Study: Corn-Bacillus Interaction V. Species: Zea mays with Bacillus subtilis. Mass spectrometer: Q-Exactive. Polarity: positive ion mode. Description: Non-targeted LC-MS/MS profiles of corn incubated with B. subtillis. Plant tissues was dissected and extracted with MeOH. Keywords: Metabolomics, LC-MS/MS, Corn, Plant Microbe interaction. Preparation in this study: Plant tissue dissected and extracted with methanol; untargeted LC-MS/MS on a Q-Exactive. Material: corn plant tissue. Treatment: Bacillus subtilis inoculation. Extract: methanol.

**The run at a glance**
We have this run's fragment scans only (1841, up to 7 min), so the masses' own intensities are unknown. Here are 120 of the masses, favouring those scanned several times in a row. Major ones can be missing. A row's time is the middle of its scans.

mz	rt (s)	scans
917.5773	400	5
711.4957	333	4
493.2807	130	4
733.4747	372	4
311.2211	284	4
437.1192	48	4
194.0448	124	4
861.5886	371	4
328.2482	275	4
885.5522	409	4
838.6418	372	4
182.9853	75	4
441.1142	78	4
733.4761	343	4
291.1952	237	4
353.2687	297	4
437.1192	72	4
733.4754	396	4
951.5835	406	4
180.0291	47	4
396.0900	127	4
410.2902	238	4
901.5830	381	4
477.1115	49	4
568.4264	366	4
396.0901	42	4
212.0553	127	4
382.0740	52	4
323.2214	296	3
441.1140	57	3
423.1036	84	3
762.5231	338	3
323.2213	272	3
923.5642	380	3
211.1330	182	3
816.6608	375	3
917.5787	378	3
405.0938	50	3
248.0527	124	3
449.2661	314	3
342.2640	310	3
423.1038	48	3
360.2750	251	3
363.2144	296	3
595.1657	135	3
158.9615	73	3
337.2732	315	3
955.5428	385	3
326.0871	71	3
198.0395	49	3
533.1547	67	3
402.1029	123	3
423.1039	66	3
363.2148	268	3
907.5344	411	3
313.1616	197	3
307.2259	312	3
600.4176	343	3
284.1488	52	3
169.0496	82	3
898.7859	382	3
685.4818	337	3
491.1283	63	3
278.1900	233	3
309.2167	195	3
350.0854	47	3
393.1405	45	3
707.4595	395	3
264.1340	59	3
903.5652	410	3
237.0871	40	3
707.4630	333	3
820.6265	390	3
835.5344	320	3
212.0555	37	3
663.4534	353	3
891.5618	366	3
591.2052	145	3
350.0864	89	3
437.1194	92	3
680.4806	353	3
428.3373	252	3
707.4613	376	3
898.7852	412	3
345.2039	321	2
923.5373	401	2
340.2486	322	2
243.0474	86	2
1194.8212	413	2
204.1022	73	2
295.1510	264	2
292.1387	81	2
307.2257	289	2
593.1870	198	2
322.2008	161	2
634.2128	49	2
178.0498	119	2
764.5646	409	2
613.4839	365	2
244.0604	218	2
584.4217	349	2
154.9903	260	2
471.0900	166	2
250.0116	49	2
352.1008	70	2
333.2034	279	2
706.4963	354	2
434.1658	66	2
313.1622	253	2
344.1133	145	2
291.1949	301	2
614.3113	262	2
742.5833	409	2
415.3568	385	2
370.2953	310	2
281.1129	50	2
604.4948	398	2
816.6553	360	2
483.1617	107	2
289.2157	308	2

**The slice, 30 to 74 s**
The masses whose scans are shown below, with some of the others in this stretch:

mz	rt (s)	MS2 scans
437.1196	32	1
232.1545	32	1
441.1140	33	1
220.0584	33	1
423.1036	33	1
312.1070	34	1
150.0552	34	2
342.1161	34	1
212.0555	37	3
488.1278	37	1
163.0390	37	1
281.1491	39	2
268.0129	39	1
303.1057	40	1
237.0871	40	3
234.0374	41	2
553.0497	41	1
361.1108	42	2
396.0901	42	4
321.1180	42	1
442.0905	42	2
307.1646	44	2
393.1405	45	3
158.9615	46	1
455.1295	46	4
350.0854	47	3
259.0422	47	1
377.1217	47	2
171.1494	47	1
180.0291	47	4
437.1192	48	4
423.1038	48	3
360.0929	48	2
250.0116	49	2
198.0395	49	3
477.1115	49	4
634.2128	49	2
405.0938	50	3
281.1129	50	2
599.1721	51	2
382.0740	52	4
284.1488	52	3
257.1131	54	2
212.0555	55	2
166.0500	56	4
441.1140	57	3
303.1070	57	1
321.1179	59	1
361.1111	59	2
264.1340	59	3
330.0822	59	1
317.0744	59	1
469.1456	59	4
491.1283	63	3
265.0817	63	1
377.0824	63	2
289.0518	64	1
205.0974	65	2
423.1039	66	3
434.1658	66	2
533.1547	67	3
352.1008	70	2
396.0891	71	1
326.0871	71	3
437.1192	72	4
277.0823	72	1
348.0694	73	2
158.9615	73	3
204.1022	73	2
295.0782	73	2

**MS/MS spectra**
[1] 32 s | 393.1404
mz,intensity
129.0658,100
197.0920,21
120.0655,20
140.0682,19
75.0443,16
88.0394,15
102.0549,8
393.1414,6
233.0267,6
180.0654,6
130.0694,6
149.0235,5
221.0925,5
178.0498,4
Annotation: Ranked ion formulas (unconfirmed): C17H21N4O7+, score 0.50. The first would be C17H20N4O7 as [M+H]+. Under C17H21N4O7+: fragments: 221.0925 C11H13N2O3+, 197.0920 C9H13N2O3+, 180.0654 C9H10NO3+, 178.0498 C9H8NO3+, 149.0235 C8H5O3+, 129.0658 C5H9N2O2+, 120.0655 C4H10NO3+, 102.0549 C4H8NO2+, 88.0394 C3H6NO2+, 75.0443 C3H7O2+. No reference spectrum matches.

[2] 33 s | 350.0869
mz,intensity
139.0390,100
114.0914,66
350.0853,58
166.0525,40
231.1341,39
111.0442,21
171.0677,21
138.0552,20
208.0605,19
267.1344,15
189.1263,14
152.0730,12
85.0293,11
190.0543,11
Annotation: Low-mass fragments fit 139.0390 C7H7O3+, 138.0552 C7H8NO2+, 114.0914 C6H12NO+, 111.0442 C6H7O2+. Formula: undetermined. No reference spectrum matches.

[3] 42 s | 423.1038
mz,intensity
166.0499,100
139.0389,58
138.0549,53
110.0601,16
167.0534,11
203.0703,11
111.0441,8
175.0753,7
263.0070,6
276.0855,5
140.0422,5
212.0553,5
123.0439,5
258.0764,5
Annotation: [2M+H]+ of C9H9NO5; best candidate, uncertain: DIMBOA, COc1ccc2c(c1)OC(O)C(=O)N2O. This ion alone may not settle the call.
Fragment ions: m/z 276.0855 C14H14NO5+; m/z 258.0764 C14H12NO4+; m/z 212.0553 C9H10NO5+; m/z 203.0703 C12H11O3+; m/z 175.0753 C11H11O2+; m/z 166.0499 C8H8NO3+; m/z 139.0389 C7H7O3+; m/z 138.0549 C7H8NO2+; m/z 123.0439 C7H7O2+; m/z 111.0441 C6H7O2+; m/z 110.0601 C6H8NO+

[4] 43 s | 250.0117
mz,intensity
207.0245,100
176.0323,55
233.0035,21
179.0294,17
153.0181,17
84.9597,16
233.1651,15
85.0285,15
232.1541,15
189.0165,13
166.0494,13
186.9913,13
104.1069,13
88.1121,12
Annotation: Low-mass fragments fit 85.0285 C4H5O2+. Formula: undetermined. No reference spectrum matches.

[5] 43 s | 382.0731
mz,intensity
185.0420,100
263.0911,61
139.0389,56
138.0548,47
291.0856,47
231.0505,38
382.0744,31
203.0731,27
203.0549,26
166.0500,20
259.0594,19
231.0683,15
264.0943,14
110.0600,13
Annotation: Ion formula probably C14H17NNaO10+. This ion alone may not settle the call.
Fragment ions: m/z 382.0744 C14H17NNaO10+ (precursor); m/z 231.0505 C9H11O7+; m/z 203.0549 C8H11O6+; m/z 185.0420 C6H10NaO5+; m/z 166.0500 C8H8NO3+; m/z 139.0389 C7H7O3+; m/z 138.0548 C7H8NO2+; m/z 110.0600 C6H8NO+

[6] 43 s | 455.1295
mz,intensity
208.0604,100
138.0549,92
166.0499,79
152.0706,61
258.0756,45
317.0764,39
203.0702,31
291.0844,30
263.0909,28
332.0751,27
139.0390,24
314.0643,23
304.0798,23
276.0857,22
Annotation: Ion formula probably C19H23N2O11+.
Fragment ions: m/z 332.0751 C16H14NO7+; m/z 317.0764 C15H13N2O6+; m/z 314.0643 C13H14O9+•; m/z 304.0798 C12H16O9+•; m/z 276.0857 C14H14NO5+; m/z 263.0909 C14H15O5+; m/z 258.0756 C14H12NO4+; m/z 208.0604 C10H10NO4+; m/z 203.0702 C12H11O3+; m/z 166.0499 C8H8NO3+; m/z 152.0706 C8H10NO2+; m/z 139.0390 C7H7O3+; m/z 138.0549 C7H8NO2+

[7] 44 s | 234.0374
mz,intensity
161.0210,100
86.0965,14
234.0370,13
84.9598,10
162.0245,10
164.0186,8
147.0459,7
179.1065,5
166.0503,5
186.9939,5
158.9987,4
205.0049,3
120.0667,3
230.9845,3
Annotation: [M+Na]+ of C9H9NO5; best candidate, uncertain: DIMBOA, COc1ccc2c(c1)OC(O)C(=O)N2O. This ion alone may not settle the call.
Fragment ions: m/z 234.0370 C9H9NNaO5+ (precursor); m/z 166.0503 C8H8NO3+ loss of CHNaO2; m/z 161.0210 C7H6NaO3+ loss of C2H3NO2

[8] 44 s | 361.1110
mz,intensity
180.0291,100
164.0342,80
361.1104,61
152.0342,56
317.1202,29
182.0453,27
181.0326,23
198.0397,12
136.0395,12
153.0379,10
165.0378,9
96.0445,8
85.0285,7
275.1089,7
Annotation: Composition C13H22NaO10+; not identified further. This scan alone may not settle the call. Some main peaks are unassigned, so the spectrum may be mixed.

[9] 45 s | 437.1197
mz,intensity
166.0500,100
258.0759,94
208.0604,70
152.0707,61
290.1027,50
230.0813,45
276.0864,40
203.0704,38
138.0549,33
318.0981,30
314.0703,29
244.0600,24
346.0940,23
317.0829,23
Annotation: Low-mass fragments fit 152.0707 C8H10NO2+, 138.0549 C7H8NO2+. Ranked ion formulas (unconfirmed): C20H25N2O5S2+, score 0.17. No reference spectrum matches.

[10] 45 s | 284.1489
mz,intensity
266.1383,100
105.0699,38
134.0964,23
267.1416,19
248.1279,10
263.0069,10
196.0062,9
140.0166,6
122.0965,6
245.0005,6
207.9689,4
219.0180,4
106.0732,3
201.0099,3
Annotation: Ion C14H22NO5+, likely [M+H]+ of C14H21NO5; structure open. This scan alone may not settle the call.
Fragment ions: m/z 266.1383 C14H20NO4+ loss of H2O; m/z 248.1279 C14H18NO3+ loss of 2 H2O; m/z 134.0964 C9H12N+; m/z 122.0965 C8H12N+; m/z 105.0699 C8H9+
Chance of each structure for C14H21NO5 [M+H]+: OCC1OC(NCCc2ccccc2)C(O)C(O)C1O (in silico): 0.15; something else: 0.85

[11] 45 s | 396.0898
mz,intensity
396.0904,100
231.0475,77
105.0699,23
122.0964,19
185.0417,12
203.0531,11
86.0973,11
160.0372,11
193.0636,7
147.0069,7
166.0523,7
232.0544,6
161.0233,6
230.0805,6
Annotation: [M+Na]+ of C15H19NO10; a weak lead is DIMBOA + O-Hex, COc1ccc2c(c1)OC(OC1OC(CO)C(O)C(O)C1O)C(=O)N2O or something close to it. This scan alone may not settle the call.
Fragment ions: m/z 396.0904 C15H19NNaO10+ (precursor); m/z 231.0475 C7H12NaO7+; m/z 230.0805 C13H12NO3+; m/z 203.0531 C6H12NaO6+; m/z 185.0417 C6H10NaO5+; m/z 161.0233 C9H5O3+; m/z 160.0372 C7H7NNaO2+; m/z 122.0964 C8H12N+; m/z 105.0699 C8H9+; m/z 86.0973 C5H12N+

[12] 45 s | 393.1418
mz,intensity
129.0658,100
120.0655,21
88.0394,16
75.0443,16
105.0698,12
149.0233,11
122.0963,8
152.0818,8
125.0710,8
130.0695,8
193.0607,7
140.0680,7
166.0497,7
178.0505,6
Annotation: Low-mass fragments fit 152.0818 C7H10N3O+, 129.0658 C5H9N2O2+, 125.0710 C6H9N2O+, 122.0963 C8H12N+, 120.0655 C4H10NO3+, 105.0698 C8H9+, 88.0394 C3H6NO2+, 75.0443 C3H7O2+. Ranked ion formulas (unconfirmed): C18H17N8O3+, score 0.13. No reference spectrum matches.

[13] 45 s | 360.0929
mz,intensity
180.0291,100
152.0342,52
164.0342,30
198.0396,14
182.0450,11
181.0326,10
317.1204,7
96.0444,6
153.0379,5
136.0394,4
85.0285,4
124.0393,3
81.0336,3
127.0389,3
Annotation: [M+H]+ of C14H17NO10; a weak lead is TRIBOA-glucoside, O=C1C(OC2OC(CO)C(O)C(O)C2O)Oc2cc(O)ccc2N1O or something close to it.
Fragment ions: m/z 198.0396 C8H8NO5+; m/z 182.0450 C8H8NO4+; m/z 180.0291 C8H6NO4+; m/z 164.0342 C8H6NO3+; m/z 152.0342 C7H6NO3+; m/z 136.0394 C7H6NO2+; m/z 96.0444 C5H6NO+

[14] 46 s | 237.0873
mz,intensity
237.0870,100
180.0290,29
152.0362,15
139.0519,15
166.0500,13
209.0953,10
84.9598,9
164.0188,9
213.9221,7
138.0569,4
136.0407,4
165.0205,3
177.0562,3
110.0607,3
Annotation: Ion formula probably C11H13N2O4+. This scan alone may not settle the call.

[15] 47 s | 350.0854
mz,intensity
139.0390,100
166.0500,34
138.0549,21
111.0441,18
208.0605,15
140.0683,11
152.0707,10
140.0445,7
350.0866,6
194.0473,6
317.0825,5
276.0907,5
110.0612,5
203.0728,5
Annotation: Ion C14H17NNaO8+, likely [M+Na]+ of C14H17NO8; structure open. This ion alone may not settle the call.
Fragment ions: m/z 350.0866 C14H17NNaO8+ (precursor); m/z 208.0605 C10H10NO4+; m/z 166.0500 C8H8NO3+; m/z 152.0707 C8H10NO2+; m/z 140.0683 C5H11NNaO2+; m/z 139.0390 C7H7O3+; m/z 138.0549 C7H8NO2+; m/z 111.0441 C6H7O2+

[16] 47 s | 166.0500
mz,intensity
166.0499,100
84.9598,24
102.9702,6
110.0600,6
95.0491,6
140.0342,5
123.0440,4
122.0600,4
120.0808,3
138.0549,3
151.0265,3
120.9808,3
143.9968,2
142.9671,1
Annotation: Probably not a sample metabolite as such: calcium adduct ion, CaC2H12N3O3+.

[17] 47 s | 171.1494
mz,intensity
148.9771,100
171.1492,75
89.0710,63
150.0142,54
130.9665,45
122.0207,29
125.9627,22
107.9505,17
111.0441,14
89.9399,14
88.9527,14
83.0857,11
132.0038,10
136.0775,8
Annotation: Ion formula probably C9H19N2O+. This scan alone may not settle the call. Some main peaks are unassigned, so the spectrum may be mixed.

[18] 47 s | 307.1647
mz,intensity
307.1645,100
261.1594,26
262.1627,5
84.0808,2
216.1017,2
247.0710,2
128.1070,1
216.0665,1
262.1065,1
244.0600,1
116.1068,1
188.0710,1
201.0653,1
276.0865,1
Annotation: Ion formula probably C16H23N2O4+. This scan alone may not settle the call.
Fragment ions: m/z 307.1645 C16H23N2O4+ (precursor); m/z 261.1594 C15H21N2O2+ loss of CH2O2; m/z 216.1017 C13H14NO2+ loss of C3H9NO2; m/z 128.1070 C7H14NO+; m/z 84.0808 C5H10N+

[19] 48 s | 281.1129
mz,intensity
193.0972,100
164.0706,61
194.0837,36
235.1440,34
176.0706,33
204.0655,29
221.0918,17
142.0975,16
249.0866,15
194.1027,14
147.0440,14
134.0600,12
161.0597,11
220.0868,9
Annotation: Ion formula probably C13H17N2O5+.
Fragment ions: m/z 249.0866 C12H13N2O4+ loss of CH4O; m/z 221.0918 C11H13N2O3+ loss of C2H4O2; m/z 204.0655 C11H10NO3+ loss of C2H7NO2; m/z 193.0972 C10H13N2O2+ loss of C3H4O3; m/z 176.0706 C10H10NO2+; m/z 164.0706 C9H10NO2+; m/z 161.0597 C10H9O2+; m/z 147.0440 C9H7O2+; m/z 134.0600 C8H8NO+

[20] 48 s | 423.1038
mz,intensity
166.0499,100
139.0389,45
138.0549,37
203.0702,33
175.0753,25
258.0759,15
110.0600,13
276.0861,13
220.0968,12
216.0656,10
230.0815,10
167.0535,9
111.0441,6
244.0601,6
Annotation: [2M+H]+ of C9H9NO5; best candidate, uncertain: DIMBOA, COc1ccc2c(c1)OC(O)C(=O)N2O. This ion alone may not settle the call.
Fragment ions: m/z 276.0861 C14H14NO5+; m/z 258.0759 C14H12NO4+; m/z 244.0601 C13H10NO4+; m/z 230.0815 C13H12NO3+; m/z 220.0968 C12H14NO3+; m/z 216.0656 C12H10NO3+; m/z 203.0702 C12H11O3+; m/z 175.0753 C11H11O2+; m/z 166.0499 C8H8NO3+; m/z 139.0389 C7H7O3+; m/z 138.0549 C7H8NO2+; m/z 111.0441 C6H7O2+; m/z 110.0600 C6H8NO+

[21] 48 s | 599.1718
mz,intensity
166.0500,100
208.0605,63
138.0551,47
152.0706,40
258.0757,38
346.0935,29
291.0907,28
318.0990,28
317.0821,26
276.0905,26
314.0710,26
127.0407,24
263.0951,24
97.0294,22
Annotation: Low-mass fragments fit 152.0706 C8H10NO2+, 138.0551 C7H8NO2+. Formula: undetermined. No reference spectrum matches.

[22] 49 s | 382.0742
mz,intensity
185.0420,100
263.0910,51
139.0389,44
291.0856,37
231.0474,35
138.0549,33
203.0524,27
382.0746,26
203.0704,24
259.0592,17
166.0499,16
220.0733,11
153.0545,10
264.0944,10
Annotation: Appears at about the same time as scan 13, and the two masses fit one molecule, C14H17NO10, as [M+H]+ there and [M+Na]+ here. That would make the ion C14H17NNaO10+.
Fragment ions: m/z 382.0746 C14H17NNaO10+ (precursor); m/z 231.0474 C7H12NaO7+; m/z 203.0704 C12H11O3+; m/z 203.0524 C6H12NaO6+; m/z 185.0420 C6H10NaO5+; m/z 166.0499 C8H8NO3+; m/z 153.0545 C8H9O3+; m/z 139.0389 C7H7O3+; m/z 138.0549 C7H8NO2+

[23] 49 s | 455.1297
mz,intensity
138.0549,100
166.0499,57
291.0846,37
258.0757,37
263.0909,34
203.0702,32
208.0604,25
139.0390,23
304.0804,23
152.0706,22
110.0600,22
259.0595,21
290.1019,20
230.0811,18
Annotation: Low-mass fragments fit 152.0706 C8H10NO2+, 139.0390 C7H7O3+, 138.0549 C7H8NO2+, 110.0600 C6H8NO+. Formula: undetermined. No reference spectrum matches.

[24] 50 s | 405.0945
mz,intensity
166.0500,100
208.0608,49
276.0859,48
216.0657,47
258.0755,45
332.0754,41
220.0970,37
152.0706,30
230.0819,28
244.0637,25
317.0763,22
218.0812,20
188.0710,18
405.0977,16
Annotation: Probably not a sample metabolite as such: calcium adduct ion, CaC15H22N2O7Na+.

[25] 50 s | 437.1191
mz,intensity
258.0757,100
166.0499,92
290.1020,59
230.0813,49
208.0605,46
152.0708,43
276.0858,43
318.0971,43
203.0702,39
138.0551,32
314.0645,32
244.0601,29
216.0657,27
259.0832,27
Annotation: Ranked ion formulas (unconfirmed): C19H21N2O10+, score 0.82. The first would be C19H20N2O10 as [M+H]+. Under C19H21N2O10+: assigned ions: 318.0971 C16H16NO6+, 314.0645 C16H12NO6+, 290.1020 C15H16NO5+, 276.0858 C14H14NO5+, 258.0757 C14H12NO4+, 244.0601 C13H10NO4+, 230.0813 C13H12NO3+, 216.0657 C12H10NO3+, 208.0605 C10H10NO4+, 203.0702 C12H11O3+, 166.0499 C8H8NO3+, 152.0708 C8H10NO2+, 138.0551 C7H8NO2+. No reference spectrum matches.

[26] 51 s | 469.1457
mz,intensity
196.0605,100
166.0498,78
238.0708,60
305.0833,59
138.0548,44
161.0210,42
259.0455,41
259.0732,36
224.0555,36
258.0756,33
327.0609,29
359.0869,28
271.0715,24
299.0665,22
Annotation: Low-mass fragments fit 138.0548 C7H8NO2+. Formula: undetermined. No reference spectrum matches.

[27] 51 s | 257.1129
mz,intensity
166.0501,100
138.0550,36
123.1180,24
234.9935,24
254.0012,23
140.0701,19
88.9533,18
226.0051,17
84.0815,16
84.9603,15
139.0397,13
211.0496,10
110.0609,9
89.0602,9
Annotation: Ion formula probably C11H17N2O5+.
Fragment ions: m/z 166.0501 C8H8NO3+ loss of C3H9NO2; m/z 140.0701 C7H10NO2+; m/z 139.0397 C7H7O3+; m/z 138.0550 C7H8NO2+; m/z 110.0609 C6H8NO+; m/z 89.0602 C4H9O2+; m/z 84.0815 C5H10N+

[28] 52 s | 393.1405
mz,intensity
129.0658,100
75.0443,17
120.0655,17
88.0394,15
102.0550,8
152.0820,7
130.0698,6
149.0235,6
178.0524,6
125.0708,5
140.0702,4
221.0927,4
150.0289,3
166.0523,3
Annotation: Low-mass fragments fit 152.0820 C7H10N3O+, 129.0658 C5H9N2O2+, 125.0708 C6H9N2O+, 120.0655 C4H10NO3+, 102.0550 C4H8NO2+, 88.0394 C3H6NO2+, 75.0443 C3H7O2+. Ranked ion formulas (unconfirmed): C17H21N4O7+, score 0.38. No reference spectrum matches.

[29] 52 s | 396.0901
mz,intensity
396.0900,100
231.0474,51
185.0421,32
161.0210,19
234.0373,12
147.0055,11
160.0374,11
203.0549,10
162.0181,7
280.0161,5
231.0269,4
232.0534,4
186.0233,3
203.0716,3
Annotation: [M+Na]+ of C15H19NO10; a weak lead is DIMBOA + O-Hex, COc1ccc2c(c1)OC(OC1OC(CO)C(O)C(O)C1O)C(=O)N2O or something close to it. Likely class: Organooxygen compounds.
Fragment ions: m/z 396.0900 C15H19NNaO10+ (precursor); m/z 234.0373 C9H9NNaO5+; m/z 231.0474 C7H12NaO7+; m/z 231.0269 C10H8NaO5+; m/z 203.0549 C8H11O6+; m/z 185.0421 C6H10NaO5+; m/z 161.0210 C7H6NaO3+; m/z 160.0374 C7H7NNaO2+; m/z 147.0055 C6H4NaO3+

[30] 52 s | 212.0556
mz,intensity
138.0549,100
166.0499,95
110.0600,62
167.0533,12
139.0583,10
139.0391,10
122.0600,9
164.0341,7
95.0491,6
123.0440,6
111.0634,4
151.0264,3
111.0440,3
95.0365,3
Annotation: Likely DIMBOA, COc1ccc2c(c1)OC(O)C(=O)N2O (C9H9NO5, [M+H]+). Likely class: Benzoxazines.
Fragment ions: m/z 166.0499 C8H8NO3+ loss of CH2O2; m/z 164.0341 C8H6NO3+ loss of CH4O2; m/z 139.0391 C7H7O3+ loss of C2H3NO2; m/z 138.0549 C7H8NO2+ loss of C2H2O3; m/z 123.0440 C7H7O2+ loss of C2H3NO3; m/z 122.0600 C7H8NO+ loss of C2H2O4; m/z 110.0600 C6H8NO+; m/z 95.0491 C6H7O+
Chance of each structure for C9H9NO5 [M+H]+: DIMBOA, COc1ccc2c(c1)OC(O)C(=O)N2O: 0.78; something else: 0.22

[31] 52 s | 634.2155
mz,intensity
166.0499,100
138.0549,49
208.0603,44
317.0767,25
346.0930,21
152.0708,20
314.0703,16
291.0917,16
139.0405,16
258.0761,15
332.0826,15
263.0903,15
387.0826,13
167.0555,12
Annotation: Low-mass fragments fit 152.0708 C8H10NO2+, 138.0549 C7H8NO2+. Formula: undetermined. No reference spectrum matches.

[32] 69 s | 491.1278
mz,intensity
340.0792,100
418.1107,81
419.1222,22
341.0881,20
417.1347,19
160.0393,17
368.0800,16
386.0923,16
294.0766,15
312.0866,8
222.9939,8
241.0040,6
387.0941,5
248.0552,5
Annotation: Ranked ion formulas (unconfirmed): C26H23N2O6S+, score 0.08. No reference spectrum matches.

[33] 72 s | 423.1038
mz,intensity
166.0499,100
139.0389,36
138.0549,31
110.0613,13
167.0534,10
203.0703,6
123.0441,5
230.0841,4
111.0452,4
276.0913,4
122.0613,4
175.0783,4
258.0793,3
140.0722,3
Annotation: Likely DIMBOA, COc1ccc2c(c1)OC(O)C(=O)N2O (C9H9NO5, [2M+H]+). This ion alone may not settle the call.
Fragment ions: m/z 203.0703 C12H11O3+; m/z 166.0499 C8H8NO3+; m/z 139.0389 C7H7O3+; m/z 138.0549 C7H8NO2+; m/z 123.0441 C7H7O2+

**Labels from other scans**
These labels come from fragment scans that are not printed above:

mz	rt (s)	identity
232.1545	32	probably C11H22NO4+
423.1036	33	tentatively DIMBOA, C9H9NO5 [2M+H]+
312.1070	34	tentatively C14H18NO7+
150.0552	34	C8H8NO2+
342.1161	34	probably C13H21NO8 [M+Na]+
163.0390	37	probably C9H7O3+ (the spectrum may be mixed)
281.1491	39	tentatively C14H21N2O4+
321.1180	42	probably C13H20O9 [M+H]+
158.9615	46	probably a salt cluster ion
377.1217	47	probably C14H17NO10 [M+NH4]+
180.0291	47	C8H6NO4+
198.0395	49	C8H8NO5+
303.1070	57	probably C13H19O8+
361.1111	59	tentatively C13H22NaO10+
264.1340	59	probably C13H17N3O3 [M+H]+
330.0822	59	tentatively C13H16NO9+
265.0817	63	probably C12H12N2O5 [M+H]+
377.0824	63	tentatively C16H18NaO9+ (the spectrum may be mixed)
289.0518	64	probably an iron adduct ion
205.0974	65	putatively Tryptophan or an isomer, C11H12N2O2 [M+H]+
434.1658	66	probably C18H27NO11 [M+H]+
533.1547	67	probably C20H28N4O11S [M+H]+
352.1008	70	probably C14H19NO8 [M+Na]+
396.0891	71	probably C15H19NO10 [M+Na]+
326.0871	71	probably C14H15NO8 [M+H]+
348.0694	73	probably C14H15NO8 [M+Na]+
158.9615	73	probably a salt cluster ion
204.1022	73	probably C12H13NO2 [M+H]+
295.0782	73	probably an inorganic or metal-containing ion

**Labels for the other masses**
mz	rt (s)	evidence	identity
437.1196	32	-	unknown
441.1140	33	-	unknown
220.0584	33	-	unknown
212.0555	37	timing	probably [M+H]+ of the molecule that gives 234.0374 (tentatively DIMBOA)
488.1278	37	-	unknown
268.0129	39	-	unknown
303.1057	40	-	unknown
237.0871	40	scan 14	tentatively C11H13N2O4+
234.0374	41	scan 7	tentatively DIMBOA, C9H9NO5 [M+Na]+
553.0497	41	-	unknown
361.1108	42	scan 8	probably C13H22NaO10+ (the spectrum may be mixed)
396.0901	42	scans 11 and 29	tentatively DIMBOA + O-Hex or an isomer, C15H19NO10 [M+Na]+
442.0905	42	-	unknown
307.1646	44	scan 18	tentatively C16H23N2O4+
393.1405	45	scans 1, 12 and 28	unknown
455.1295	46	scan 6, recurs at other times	tentatively C19H23N2O11+ (perhaps background, or a peak's tail)
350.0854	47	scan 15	probably C14H17NO8 [M+Na]+
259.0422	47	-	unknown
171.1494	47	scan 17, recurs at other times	tentatively C9H19N2O+ (the spectrum may be mixed) (perhaps background, or a peak's tail)
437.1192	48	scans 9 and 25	unknown
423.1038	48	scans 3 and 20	tentatively DIMBOA, C9H9NO5 [2M+H]+
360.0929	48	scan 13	tentatively TRIBOA-glucoside or an isomer, C14H17NO10 [M+H]+
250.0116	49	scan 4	unknown
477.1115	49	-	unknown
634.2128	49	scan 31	unknown
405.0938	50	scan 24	probably a calcium adduct ion
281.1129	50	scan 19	tentatively C13H17N2O5+
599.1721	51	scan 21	unknown
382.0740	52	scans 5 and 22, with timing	probably [M+Na]+ of the molecule that gives 360.0929 (tentatively TRIBOA-glucoside or an isomer)
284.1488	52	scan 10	probably C14H21NO5 [M+H]+
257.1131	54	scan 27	tentatively C11H17N2O5+
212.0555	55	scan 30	likely DIMBOA, C9H9NO5 [M+H]+
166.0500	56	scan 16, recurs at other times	probably a calcium adduct ion (perhaps background, or a peak's tail)
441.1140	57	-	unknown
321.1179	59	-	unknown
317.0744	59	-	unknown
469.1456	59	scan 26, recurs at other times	unknown (perhaps background, or a peak's tail)
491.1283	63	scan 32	unknown
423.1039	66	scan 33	likely DIMBOA, C9H9NO5 [2M+H]+
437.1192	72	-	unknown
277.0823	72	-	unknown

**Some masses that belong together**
- At 41 s, 2 masses probably come from one molecule, tentatively DIMBOA (C9H9NO5): 234.0374 [M+Na]+ and 212.0555 [M+H]+.
- At 48 s, 2 masses probably come from one molecule, tentatively TRIBOA-glucoside or an isomer (C14H17NO10): 360.0929 [M+H]+ and 382.0740 [M+Na]+.